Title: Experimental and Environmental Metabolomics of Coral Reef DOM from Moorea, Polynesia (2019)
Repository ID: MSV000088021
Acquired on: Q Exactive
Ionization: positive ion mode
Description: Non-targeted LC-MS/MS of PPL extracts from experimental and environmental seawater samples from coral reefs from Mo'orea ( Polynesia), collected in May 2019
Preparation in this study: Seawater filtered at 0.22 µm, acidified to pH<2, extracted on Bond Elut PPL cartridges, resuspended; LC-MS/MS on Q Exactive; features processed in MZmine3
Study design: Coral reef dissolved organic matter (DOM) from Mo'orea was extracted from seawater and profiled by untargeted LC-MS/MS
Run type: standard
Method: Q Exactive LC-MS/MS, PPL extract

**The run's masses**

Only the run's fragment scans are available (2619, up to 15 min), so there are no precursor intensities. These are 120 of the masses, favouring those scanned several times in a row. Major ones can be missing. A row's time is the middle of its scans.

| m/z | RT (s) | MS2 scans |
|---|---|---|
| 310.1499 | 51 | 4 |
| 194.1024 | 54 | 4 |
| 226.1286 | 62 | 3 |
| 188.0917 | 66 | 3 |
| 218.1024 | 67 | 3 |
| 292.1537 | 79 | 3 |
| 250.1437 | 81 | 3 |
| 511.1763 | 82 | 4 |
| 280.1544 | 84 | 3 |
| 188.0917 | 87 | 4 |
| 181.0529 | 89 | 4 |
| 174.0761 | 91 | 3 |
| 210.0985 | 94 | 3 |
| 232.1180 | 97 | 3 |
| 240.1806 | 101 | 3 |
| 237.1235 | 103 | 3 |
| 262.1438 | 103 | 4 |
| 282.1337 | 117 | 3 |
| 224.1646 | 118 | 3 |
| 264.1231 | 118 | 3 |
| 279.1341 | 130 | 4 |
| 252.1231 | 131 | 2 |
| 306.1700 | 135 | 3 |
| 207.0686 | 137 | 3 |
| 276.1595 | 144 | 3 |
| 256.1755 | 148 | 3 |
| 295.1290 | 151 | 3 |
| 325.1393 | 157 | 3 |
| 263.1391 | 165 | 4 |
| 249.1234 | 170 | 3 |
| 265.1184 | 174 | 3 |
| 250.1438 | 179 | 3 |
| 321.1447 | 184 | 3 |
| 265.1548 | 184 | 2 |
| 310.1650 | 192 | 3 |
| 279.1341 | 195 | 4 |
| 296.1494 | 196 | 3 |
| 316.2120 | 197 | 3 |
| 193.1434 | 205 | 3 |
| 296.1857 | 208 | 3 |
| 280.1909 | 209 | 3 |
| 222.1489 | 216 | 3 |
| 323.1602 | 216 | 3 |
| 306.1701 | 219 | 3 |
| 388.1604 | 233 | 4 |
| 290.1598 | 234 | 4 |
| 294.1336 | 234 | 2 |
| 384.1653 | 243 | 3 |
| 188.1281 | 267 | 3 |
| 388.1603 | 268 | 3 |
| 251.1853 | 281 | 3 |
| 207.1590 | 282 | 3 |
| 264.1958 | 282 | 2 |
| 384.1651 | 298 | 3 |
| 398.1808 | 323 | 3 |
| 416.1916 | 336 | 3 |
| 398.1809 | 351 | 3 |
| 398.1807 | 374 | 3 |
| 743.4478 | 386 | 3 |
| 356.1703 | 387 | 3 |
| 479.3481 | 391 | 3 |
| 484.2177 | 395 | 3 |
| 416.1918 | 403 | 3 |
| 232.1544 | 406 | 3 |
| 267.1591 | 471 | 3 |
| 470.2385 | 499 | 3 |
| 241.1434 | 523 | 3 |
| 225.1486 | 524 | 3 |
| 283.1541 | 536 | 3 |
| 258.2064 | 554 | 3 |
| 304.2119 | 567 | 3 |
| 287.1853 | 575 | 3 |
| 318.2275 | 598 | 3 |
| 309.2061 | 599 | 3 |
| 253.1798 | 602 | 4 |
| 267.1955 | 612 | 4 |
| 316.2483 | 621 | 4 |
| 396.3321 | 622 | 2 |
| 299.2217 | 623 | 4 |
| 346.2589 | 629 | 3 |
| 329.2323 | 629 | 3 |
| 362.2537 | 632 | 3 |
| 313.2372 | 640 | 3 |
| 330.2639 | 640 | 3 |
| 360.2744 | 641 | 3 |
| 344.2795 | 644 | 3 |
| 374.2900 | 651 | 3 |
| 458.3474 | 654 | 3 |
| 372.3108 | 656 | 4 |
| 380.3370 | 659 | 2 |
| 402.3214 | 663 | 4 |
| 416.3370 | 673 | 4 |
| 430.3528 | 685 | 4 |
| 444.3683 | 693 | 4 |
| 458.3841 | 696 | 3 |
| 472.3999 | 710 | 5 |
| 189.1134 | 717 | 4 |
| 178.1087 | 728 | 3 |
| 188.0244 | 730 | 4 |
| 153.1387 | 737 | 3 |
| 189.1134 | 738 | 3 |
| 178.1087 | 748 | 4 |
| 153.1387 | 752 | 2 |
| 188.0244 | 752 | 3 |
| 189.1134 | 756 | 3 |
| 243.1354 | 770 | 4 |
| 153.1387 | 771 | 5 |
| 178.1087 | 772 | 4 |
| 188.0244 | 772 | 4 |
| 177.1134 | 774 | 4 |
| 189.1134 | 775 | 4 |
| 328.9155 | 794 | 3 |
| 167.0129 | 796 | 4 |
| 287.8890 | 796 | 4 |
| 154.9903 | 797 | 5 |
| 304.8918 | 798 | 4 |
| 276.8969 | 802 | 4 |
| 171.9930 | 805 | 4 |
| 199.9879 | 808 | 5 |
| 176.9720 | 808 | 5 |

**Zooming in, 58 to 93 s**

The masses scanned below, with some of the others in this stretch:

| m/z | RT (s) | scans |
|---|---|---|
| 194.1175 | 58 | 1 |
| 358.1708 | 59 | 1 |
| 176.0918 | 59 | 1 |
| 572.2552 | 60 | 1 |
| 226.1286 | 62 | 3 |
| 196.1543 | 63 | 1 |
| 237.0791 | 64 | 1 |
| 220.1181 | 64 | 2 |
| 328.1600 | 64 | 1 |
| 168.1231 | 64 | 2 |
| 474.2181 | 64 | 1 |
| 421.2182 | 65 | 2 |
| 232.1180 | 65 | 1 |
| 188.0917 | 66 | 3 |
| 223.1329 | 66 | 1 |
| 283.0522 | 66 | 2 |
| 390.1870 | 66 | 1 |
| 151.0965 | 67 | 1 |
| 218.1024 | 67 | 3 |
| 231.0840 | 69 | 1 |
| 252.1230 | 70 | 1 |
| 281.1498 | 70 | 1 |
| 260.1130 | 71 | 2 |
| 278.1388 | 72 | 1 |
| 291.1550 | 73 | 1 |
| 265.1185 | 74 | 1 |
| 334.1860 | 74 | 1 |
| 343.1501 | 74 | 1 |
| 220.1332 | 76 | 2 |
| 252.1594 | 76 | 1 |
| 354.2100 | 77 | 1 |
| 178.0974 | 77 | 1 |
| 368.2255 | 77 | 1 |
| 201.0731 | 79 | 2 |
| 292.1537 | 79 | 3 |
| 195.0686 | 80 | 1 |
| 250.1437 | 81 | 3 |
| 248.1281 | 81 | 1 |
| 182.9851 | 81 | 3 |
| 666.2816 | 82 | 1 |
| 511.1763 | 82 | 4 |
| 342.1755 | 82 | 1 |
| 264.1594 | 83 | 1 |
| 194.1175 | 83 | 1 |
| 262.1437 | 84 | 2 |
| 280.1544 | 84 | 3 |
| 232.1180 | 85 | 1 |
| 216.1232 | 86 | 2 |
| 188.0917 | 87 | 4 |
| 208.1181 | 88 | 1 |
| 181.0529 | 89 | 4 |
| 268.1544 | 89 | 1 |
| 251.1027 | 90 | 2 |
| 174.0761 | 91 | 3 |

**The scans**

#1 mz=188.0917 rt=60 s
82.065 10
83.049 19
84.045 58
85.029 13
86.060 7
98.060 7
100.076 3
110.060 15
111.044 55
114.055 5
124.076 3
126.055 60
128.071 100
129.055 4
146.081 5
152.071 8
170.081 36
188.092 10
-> Composition C8H14NO4+; not identified further. May be an in-source fragment. Confidence 1.00.
Assigned peaks:
m/z 82.065 C5H8N+
m/z 83.049 C5H7O+
m/z 84.045 C4H6NO+
m/z 85.029 C4H5O2+
m/z 86.060 C4H8NO+
m/z 98.060 C5H8NO+
m/z 110.060 C6H8NO+
m/z 111.044 C6H7O2+
m/z 114.055 C5H8NO2+
m/z 126.055 C6H8NO2+
m/z 128.071 C6H10NO2+
m/z 146.081 C6H12NO3+
m/z 152.071 C8H10NO2+
m/z 170.081 C8H12NO3+
m/z 188.092 C8H14NO4+ (precursor)

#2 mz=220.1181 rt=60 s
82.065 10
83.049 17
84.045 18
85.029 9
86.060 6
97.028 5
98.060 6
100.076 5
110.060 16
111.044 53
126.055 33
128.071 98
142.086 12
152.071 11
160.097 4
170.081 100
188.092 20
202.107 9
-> Ion C9H18NO5+, likely [M+H]+ of C9H17NO5; structure open. Confidence 0.99.
Assigned peaks:
m/z 82.065 C5H8N+
m/z 83.049 C5H7O+
m/z 84.045 C4H6NO+
m/z 85.029 C4H5O2+
m/z 86.060 C4H8NO+
m/z 97.028 C5H5O2+
m/z 98.060 C5H8NO+
m/z 100.076 C5H10NO+
m/z 110.060 C6H8NO+
m/z 111.044 C6H7O2+
m/z 126.055 C6H8NO2+
m/z 128.071 C6H10NO2+
m/z 142.086 C7H12NO2+
m/z 152.071 C8H10NO2+
m/z 170.081 C8H12NO3+
m/z 188.092 C8H14NO4+
m/z 202.107 C9H16NO4+

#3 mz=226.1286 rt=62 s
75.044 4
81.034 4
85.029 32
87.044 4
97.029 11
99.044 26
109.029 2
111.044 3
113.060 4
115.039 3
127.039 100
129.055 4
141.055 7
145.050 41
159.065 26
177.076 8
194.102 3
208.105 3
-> Ion C8H20NO6+, likely [M+NH4]+ of C8H16O6; structure open. Confidence 0.99. Likely class: Organooxygen compounds.
Assigned peaks:
m/z 81.034 C5H5O+
m/z 85.029 C4H5O2+
m/z 87.044 C4H7O2+
m/z 97.029 C5H5O2+
m/z 99.044 C5H7O2+
m/z 113.060 C6H9O2+
m/z 127.039 C6H7O3+
m/z 141.055 C7H9O3+
m/z 145.050 C6H9O4+
m/z 159.065 C7H11O4+
m/z 177.076 C7H13O5+

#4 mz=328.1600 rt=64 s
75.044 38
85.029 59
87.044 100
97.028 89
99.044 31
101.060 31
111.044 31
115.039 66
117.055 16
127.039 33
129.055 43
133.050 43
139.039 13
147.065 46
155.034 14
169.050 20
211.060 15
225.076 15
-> Ion C12H26NO9+, likely [M+NH4]+ of C12H22O9; structure open. Confidence 0.97.
Assigned peaks:
m/z 75.044 C3H7O2+
m/z 85.029 C4H5O2+
m/z 87.044 C4H7O2+
m/z 97.028 C5H5O2+
m/z 99.044 C5H7O2+
m/z 101.060 C5H9O2+
m/z 111.044 C6H7O2+
m/z 115.039 C5H7O3+
m/z 117.055 C5H9O3+
m/z 127.039 C6H7O3+
m/z 129.055 C6H9O3+
m/z 133.050 C5H9O4+
m/z 139.039 C7H7O3+
m/z 147.065 C6H11O4+
m/z 155.034 C7H7O4+
m/z 169.050 C8H9O4+
m/z 211.060 C10H11O5+
m/z 225.076 C11H13O5+

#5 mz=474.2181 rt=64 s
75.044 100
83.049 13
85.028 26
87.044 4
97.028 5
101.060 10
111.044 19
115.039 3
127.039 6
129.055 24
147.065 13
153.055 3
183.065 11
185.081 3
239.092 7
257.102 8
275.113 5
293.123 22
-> Ion C18H36NO13+, likely [M+NH4]+ of C18H32O13; structure open. Confidence 1.00.
Assigned peaks:
m/z 75.044 C3H7O2+
m/z 83.049 C5H7O+
m/z 85.028 C4H5O2+
m/z 87.044 C4H7O2+
m/z 97.028 C5H5O2+
m/z 101.060 C5H9O2+
m/z 111.044 C6H7O2+
m/z 127.039 C6H7O3+
m/z 129.055 C6H9O3+
m/z 147.065 C6H11O4+
m/z 183.065 C9H11O4+
m/z 239.092 C12H15O5+
m/z 257.102 C12H17O6+
m/z 293.123 C12H21O8+

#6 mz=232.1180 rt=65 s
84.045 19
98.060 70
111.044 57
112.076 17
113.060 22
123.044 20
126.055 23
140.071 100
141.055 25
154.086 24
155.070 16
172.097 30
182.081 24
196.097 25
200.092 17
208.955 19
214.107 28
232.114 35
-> Composition C10H18NO5+; not identified further. Confidence 1.00.
Assigned peaks:
m/z 84.045 C4H6NO+
m/z 98.060 C5H8NO+
m/z 111.044 C6H7O2+
m/z 112.076 C6H10NO+
m/z 113.060 C6H9O2+
m/z 123.044 C7H7O2+
m/z 126.055 C6H8NO2+
m/z 140.071 C7H10NO2+
m/z 141.055 C7H9O3+
m/z 154.086 C8H12NO2+
m/z 155.070 C8H11O3+
m/z 172.097 C8H14NO3+
m/z 182.081 C9H12NO3+
m/z 196.097 C10H14NO3+
m/z 200.092 C9H14NO4+
m/z 214.107 C10H16NO4+

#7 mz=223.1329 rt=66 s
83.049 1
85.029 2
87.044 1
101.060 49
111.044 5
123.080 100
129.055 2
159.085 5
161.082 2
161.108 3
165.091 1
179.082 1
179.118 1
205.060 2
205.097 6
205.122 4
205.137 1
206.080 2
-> Composition C13H19O3+; not identified further. Confidence 1.00.
Assigned peaks:
m/z 101.060 C5H9O2+
m/z 111.044 C6H7O2+
m/z 123.080 C8H11O+

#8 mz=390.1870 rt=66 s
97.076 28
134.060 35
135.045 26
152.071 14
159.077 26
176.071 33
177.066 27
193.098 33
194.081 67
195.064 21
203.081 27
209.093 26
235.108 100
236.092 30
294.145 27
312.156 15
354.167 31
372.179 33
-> Ion C16H28N3O8+, likely [M+H]+ of C16H27N3O8; structure open. This scan alone may not settle the call. Confidence 0.84.
Candidates for C16H27N3O8 [M+H]+, with the chance of each:
Glu-Glu-Ile, CCC(C)C(NC(=O)C(CCC(=O)O)NC(=O)C(N)CCC(=O)O)C(=O)O, p=0.25
Glu-Glu-Leu, CC(C)CC(NC(=O)C(CCC(=O)O)NC(=O)C(N)CCC(=O)O)C(=O)O, p=0.08
Glu-Ile-Glu, CCC(C)C(NC(=O)C(N)CCC(=O)O)C(=O)NC(CCC(=O)O)C(=O)O, p=0.03
not listed, p=0.64
Assigned peaks:
m/z 97.076 C5H9N2+
m/z 134.060 C8H8NO+
m/z 135.045 C8H7O2+
m/z 152.071 C8H10NO2+
m/z 159.077 C6H11N2O3+
m/z 176.071 C10H10NO2+
m/z 177.066 C9H9N2O2+
m/z 193.098 C10H13N2O2+
m/z 194.081 C10H12NO3+
m/z 195.064 C8H9N3O3+•
m/z 203.081 C11H11N2O2+
m/z 209.093 C10H13N2O3+
m/z 294.145 C14H20N3O4+
m/z 312.156 C14H22N3O5+
m/z 354.167 C16H24N3O6+

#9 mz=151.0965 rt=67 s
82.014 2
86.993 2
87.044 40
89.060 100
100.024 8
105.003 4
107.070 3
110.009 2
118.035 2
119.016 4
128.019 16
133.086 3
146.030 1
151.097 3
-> [M+H]+ of C6H14O4, probably Triethylene glycol, OCCOCCOCCO. Confidence 0.79.
Candidates for C6H14O4 [M+H]+, with the chance of each:
Triethylene glycol, OCCOCCOCCO, p=0.79
not listed, p=0.21
Assigned peaks:
m/z 87.044 C4H7O2+
m/z 89.060 C4H9O2+ (*CCOCCO)
m/z 151.097 C6H15O4+ (precursor)

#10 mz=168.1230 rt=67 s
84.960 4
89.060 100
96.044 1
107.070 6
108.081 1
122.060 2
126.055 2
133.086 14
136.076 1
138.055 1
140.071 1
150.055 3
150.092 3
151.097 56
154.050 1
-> Elutes with scan 9, and together they fit one molecule, C6H14O4, as [M+H]+ there and [M+NH4]+ here. [M+NH4]+ of C6H14O4, probably Triethylene glycol, OCCOCCOCCO. Confidence 0.81.
Candidates for C6H14O4 [M+NH4]+, with the chance of each:
Triethylene glycol, OCCOCCOCCO, p=0.81
not listed, p=0.19
Assigned peaks:
m/z 89.060 C4H9O2+ (*CCOCCO)
m/z 107.070 C4H11O3+ (*OCCOCCO)
m/z 133.086 C6H13O3+
m/z 151.097 C6H15O4+

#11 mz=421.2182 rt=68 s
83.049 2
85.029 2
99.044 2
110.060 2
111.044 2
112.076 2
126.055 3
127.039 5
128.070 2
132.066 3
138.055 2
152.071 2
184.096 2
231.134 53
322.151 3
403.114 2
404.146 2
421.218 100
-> Tentative formulas, best first: C18H33N2O9+, score 0.47. Low-mass fragments fit 132.066 C5H10NO3+, 127.039 C6H7O3+, 126.055 C6H8NO2+.

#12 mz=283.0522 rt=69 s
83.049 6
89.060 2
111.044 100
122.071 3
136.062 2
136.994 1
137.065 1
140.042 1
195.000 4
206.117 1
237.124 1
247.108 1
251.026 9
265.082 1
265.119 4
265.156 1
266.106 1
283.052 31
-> Tentative formulas, best first: C17H12ClO2+, score 0.60. If C17H12ClO2+: assigned product ions: 251.026 C16H8ClO+, 111.044 C6H7O2+, 83.049 C5H7O+.

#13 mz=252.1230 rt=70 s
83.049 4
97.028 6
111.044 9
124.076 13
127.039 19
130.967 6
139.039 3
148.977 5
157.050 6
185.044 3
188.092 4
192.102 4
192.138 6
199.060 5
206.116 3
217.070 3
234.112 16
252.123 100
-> Ion C13H18NO4+, likely [M+H]+ of C13H17NO4; structure open. Confidence 0.89.
Assigned peaks:
m/z 83.049 C5H7O+
m/z 97.028 C5H5O2+
m/z 111.044 C6H7O2+
m/z 124.076 C7H10NO+
m/z 127.039 C6H7O3+
m/z 139.039 C7H7O3+
m/z 157.050 C7H9O4+
m/z 188.092 C8H14NO4+
m/z 192.102 C11H14NO2+
m/z 234.112 C13H16NO3+
m/z 252.123 C13H18NO4+ (precursor)

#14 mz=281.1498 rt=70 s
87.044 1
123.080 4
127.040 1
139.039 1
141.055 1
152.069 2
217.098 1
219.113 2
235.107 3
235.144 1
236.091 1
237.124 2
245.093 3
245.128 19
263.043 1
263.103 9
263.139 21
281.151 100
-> Composition C14H21N2O4+; not identified further. Confidence 0.95.
Assigned peaks:
m/z 87.044 C4H7O2+
m/z 123.080 C8H11O+
m/z 127.040 C6H7O3+
m/z 139.039 C7H7O3+
m/z 141.055 C7H9O3+
m/z 217.098 C12H13N2O2+
m/z 219.113 C12H15N2O2+
m/z 235.107 C12H15N2O3+
m/z 235.144 C13H19N2O2+
m/z 236.091 C12H14NO4+
m/z 237.124 C12H17N2O3+
m/z 245.128 C14H17N2O2+
m/z 263.139 C14H19N2O3+
m/z 281.151 C14H21N2O4+ (precursor)

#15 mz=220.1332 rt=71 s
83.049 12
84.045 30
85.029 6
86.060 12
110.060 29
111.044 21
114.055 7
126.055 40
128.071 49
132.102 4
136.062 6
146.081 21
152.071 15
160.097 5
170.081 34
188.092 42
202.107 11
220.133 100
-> Ion C13H18NO2+, likely [M+H]+ of C13H17NO2; structure open. Confidence 0.78.
Assigned peaks:
m/z 83.049 C5H7O+
m/z 84.045 C4H6NO+
m/z 85.029 C4H5O2+
m/z 86.060 C4H8NO+
m/z 110.060 C6H8NO+
m/z 111.044 C6H7O2+
m/z 114.055 C5H8NO2+
m/z 126.055 C6H8NO2+
m/z 128.071 C6H10NO2+
m/z 132.102 C6H14NO2+
m/z 152.071 C8H10NO2+
m/z 220.133 C13H18NO2+ (precursor)

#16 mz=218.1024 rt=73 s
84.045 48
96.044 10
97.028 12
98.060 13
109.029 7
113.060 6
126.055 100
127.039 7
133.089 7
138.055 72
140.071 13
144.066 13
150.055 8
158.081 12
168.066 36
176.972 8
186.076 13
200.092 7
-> Composition C9H16NO5+; not identified further. Confidence 1.00.
Assigned peaks:
m/z 84.045 C4H6NO+
m/z 96.044 C5H6NO+
m/z 97.028 C5H5O2+
m/z 98.060 C5H8NO+
m/z 109.029 C6H5O2+
m/z 113.060 C6H9O2+
m/z 126.055 C6H8NO2+
m/z 127.039 C6H7O3+
m/z 138.055 C7H8NO2+
m/z 140.071 C7H10NO2+
m/z 144.066 C6H10NO3+
m/z 150.055 C8H8NO2+
m/z 158.081 C7H12NO3+
m/z 168.066 C8H10NO3+
m/z 186.076 C8H12NO4+
m/z 200.092 C9H14NO4+

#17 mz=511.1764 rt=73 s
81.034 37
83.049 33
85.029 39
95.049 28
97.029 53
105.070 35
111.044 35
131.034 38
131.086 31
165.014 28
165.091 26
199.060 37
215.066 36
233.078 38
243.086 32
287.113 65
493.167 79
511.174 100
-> Tentative formulas, best first: C19H31N2O14+, score 0.78. If C19H31N2O14+: fragment formulas: 493.167 C19H29N2O13+, 287.113 C13H19O7+, 243.086 C11H15O6+, 215.066 C8H11N2O5+, 199.060 C9H11O5+, 165.091 C10H13O2+, 165.014 C3H5N2O6+, 131.086 C10H11+, 131.034 C5H7O4+, 111.044 C6H7O2+, 105.070 C8H9+, 97.029 C5H5O2+, 95.049 C6H7O+, 85.029 C4H5O2+, 83.049 C5H7O+, 81.034 C5H5O+. Precursor loses H2O to 493.167.

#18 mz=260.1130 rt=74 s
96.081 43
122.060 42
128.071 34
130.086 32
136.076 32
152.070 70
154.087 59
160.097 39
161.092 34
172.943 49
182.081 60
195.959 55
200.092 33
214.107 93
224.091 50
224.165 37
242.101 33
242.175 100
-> Best ion formula, uncertain: C11H18NO6+. Confidence 0.90.
Assigned peaks:
m/z 96.081 C6H10N+
m/z 122.060 C7H8NO+
m/z 128.071 C6H10NO2+
m/z 130.086 C6H12NO2+
m/z 136.076 C8H10NO+
m/z 152.070 C8H10NO2+
m/z 154.087 C8H12NO2+
m/z 160.097 C7H14NO3+
m/z 182.081 C9H12NO3+
m/z 200.092 C9H14NO4+
m/z 214.107 C10H16NO4+

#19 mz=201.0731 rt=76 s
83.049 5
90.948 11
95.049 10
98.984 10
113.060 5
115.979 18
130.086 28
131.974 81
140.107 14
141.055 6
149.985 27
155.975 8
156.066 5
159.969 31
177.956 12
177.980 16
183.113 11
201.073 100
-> Best ion formula, uncertain: C7H14NaO5+. This spectrum alone may not be enough to confirm it. Some main peaks are unassigned, so the spectrum may be mixed.

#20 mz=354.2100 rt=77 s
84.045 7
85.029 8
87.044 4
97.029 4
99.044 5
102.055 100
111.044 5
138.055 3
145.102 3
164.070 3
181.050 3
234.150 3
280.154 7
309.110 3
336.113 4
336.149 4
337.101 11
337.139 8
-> Tentative formulas, best first: C19H32NO3S+, score 0.55. If right, neutral C19H31NO3S, [M+H]+. If C19H32NO3S+: fragments: 111.044 C6H7O2+, 102.055 C4H8NO2+, 99.044 C5H7O2+, 97.029 C5H5O2+, 87.044 C4H7O2+, 85.029 C4H5O2+, 84.045 C4H6NO+.

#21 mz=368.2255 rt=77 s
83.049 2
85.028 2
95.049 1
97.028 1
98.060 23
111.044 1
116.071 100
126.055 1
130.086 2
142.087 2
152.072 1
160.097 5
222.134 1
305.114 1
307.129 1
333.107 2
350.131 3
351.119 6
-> Tentative formulas, best first: C20H34NO3S+, score 0.90. If right, neutral C20H33NO3S, [M+H]+. If C20H34NO3S+: assigned product ions: 160.097 C7H14NO3+, 116.071 C5H10NO2+, 98.060 C5H8NO+.

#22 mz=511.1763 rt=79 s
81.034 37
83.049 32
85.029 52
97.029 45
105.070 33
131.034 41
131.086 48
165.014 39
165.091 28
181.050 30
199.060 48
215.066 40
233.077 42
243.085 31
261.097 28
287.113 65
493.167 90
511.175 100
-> Precursor loses H2O to 493.167. Low-mass fragments fit 131.086 C10H11+, 131.034 C5H7O4+, 105.070 C8H9+, 97.029 C5H5O2+, 85.029 C4H5O2+, 83.049 C5H7O+, 81.034 C5H5O+.

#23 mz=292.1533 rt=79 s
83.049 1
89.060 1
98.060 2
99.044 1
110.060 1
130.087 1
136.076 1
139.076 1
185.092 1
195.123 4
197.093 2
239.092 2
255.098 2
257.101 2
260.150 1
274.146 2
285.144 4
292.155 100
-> Best ion formula, uncertain: C16H22NO4+. This scan alone may not settle the call.

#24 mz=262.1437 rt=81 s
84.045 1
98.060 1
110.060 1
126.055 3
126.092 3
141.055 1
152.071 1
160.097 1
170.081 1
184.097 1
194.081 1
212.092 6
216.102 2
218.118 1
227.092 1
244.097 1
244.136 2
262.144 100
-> Best ion formula, uncertain: C15H20NO3+. Confidence 0.75.
Assigned peaks:
m/z 84.045 C4H6NO+
m/z 98.060 C5H8NO+
m/z 110.060 C6H8NO+
m/z 126.055 C6H8NO2+
m/z 126.092 C7H12NO+
m/z 141.055 C7H9O3+
m/z 152.071 C8H10NO2+
m/z 160.097 C7H14NO3+
m/z 170.081 C8H12NO3+
m/z 184.097 C9H14NO3+
m/z 194.081 C10H12NO3+
m/z 216.102 C13H14NO2+
m/z 218.118 C13H16NO2+
m/z 262.144 C15H20NO3+ (precursor)

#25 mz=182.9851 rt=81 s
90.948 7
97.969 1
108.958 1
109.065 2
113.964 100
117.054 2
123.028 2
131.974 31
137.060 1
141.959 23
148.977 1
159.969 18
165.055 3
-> Likely inorganic or metal-containing ion. Confidence 0.80.

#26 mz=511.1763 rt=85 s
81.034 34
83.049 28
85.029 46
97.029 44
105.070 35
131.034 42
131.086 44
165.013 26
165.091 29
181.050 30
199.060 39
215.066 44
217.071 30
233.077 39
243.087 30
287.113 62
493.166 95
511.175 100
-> Tentative formulas, best first: C19H31N2O14+, score 0.73; C21H36O10PS+, score 0.10. If C19H31N2O14+: fragments: 493.166 C19H29N2O13+, 287.113 C13H19O7+, 243.087 C11H15O6+, 233.077 C8H13N2O6+, 217.071 C9H13O6+, 215.066 C8H11N2O5+, 199.060 C9H11O5+, 181.050 C9H9O4+, 165.091 C10H13O2+, 165.013 C3H5N2O6+, 131.086 C10H11+, 131.034 C5H7O4+, 105.070 C8H9+, 97.029 C5H5O2+, 85.029 C4H5O2+, 83.049 C5H7O+, 81.034 C5H5O+. Precursor loses H2O to 493.166.

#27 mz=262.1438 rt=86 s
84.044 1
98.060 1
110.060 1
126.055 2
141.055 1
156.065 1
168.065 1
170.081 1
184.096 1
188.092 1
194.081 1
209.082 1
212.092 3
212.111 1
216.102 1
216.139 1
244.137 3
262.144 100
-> Best ion formula, uncertain: C15H20NO3+. Confidence 0.88.
Assigned peaks:
m/z 84.044 C4H6NO+
m/z 98.060 C5H8NO+
m/z 110.060 C6H8NO+
m/z 126.055 C6H8NO2+
m/z 141.055 C7H9O3+
m/z 156.065 C7H10NO3+
m/z 168.065 C8H10NO3+
m/z 170.081 C8H12NO3+
m/z 184.096 C9H14NO3+
m/z 194.081 C10H12NO3+
m/z 216.102 C13H14NO2+
m/z 216.139 C14H18NO+
m/z 262.144 C15H20NO3+ (precursor)

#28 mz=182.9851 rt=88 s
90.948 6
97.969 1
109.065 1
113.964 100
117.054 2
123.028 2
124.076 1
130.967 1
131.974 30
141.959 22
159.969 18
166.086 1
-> Likely inorganic or metal-containing ion. Confidence 0.80.

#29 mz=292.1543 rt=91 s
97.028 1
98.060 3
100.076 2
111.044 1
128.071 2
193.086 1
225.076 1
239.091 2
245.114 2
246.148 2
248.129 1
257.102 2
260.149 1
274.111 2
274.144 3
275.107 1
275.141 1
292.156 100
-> Ion C16H22NO4+, likely [M+H]+ of C16H21NO4; structure open. Confidence 0.77.
Assigned peaks:
m/z 97.028 C5H5O2+
m/z 98.060 C5H8NO+
m/z 100.076 C5H10NO+
m/z 111.044 C6H7O2+
m/z 128.071 C6H10NO2+
m/z 193.086 C11H13O3+
m/z 248.129 C14H18NO3+
m/z 274.144 C16H20NO3+
m/z 292.156 C16H22NO4+ (precursor)

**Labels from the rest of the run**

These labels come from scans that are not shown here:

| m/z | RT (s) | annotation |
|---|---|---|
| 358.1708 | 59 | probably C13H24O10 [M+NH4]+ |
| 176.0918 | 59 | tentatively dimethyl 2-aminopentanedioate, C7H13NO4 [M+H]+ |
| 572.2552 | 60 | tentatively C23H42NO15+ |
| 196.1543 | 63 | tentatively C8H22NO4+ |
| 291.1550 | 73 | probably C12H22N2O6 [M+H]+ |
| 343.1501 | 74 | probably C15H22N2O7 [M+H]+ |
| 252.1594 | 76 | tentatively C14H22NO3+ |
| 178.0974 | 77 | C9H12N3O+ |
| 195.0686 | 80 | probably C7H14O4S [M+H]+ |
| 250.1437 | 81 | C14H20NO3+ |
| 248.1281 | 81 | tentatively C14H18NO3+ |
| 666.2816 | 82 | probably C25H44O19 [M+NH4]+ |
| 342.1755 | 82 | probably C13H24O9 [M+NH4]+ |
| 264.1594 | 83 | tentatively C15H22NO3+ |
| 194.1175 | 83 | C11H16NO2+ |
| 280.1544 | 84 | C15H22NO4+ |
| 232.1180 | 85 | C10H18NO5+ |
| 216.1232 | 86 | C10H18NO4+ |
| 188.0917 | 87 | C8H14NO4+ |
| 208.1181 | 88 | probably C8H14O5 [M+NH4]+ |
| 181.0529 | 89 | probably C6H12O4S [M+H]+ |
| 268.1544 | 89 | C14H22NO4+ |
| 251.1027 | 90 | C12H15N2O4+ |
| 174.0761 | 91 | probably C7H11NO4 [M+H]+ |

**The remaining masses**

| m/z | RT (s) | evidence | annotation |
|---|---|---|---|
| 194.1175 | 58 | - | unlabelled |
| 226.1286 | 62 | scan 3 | probably C8H16O6 [M+NH4]+ |
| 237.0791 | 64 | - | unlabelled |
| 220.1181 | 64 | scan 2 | probably C9H17NO5 [M+H]+ |
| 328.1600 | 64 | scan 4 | probably C12H22O9 [M+NH4]+ |
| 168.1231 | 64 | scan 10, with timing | probably [M+NH4]+ of the molecule that gives 151.0965 (likely Triethylene glycol), usually a lab contaminant |
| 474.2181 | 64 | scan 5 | probably C18H32O13 [M+NH4]+ |
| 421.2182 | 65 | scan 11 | unlabelled |
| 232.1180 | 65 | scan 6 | C10H18NO5+ |
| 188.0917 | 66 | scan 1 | C8H14NO4+ |
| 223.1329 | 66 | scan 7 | C13H19O3+ |
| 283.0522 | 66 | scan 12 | unlabelled |
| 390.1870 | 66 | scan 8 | probably C16H27N3O8 [M+H]+ |
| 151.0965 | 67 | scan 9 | likely Triethylene glycol, C6H14O4 [M+H]+, usually a lab contaminant |
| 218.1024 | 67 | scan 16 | C9H16NO5+ |
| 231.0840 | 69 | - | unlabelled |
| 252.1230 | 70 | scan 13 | probably C13H17NO4 [M+H]+ |
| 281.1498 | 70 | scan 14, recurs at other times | C14H21N2O4+ (perhaps background, or a peak's tail) |
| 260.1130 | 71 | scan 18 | tentatively C11H18NO6+ |
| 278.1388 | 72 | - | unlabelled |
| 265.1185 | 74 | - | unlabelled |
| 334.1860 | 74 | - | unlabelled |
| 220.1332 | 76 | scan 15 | probably C13H17NO2 [M+H]+ |
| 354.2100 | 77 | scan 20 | unlabelled |
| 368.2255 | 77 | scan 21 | unlabelled |
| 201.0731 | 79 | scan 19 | tentatively C7H14NaO5+ (the spectrum may be mixed) |
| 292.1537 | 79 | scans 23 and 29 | probably C16H21NO4 [M+H]+ |
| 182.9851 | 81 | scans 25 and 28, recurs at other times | probably an inorganic or metal-containing ion (perhaps background, or a peak's tail) |
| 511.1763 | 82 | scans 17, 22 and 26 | unlabelled |
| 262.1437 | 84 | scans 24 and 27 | tentatively C15H20NO3+ |

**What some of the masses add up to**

- At 67 s, 2 masses probably come from one molecule, likely Triethylene glycol (C6H14O4), usually a lab contaminant: 151.0965 [M+H]+ and 168.1231 [M+NH4]+.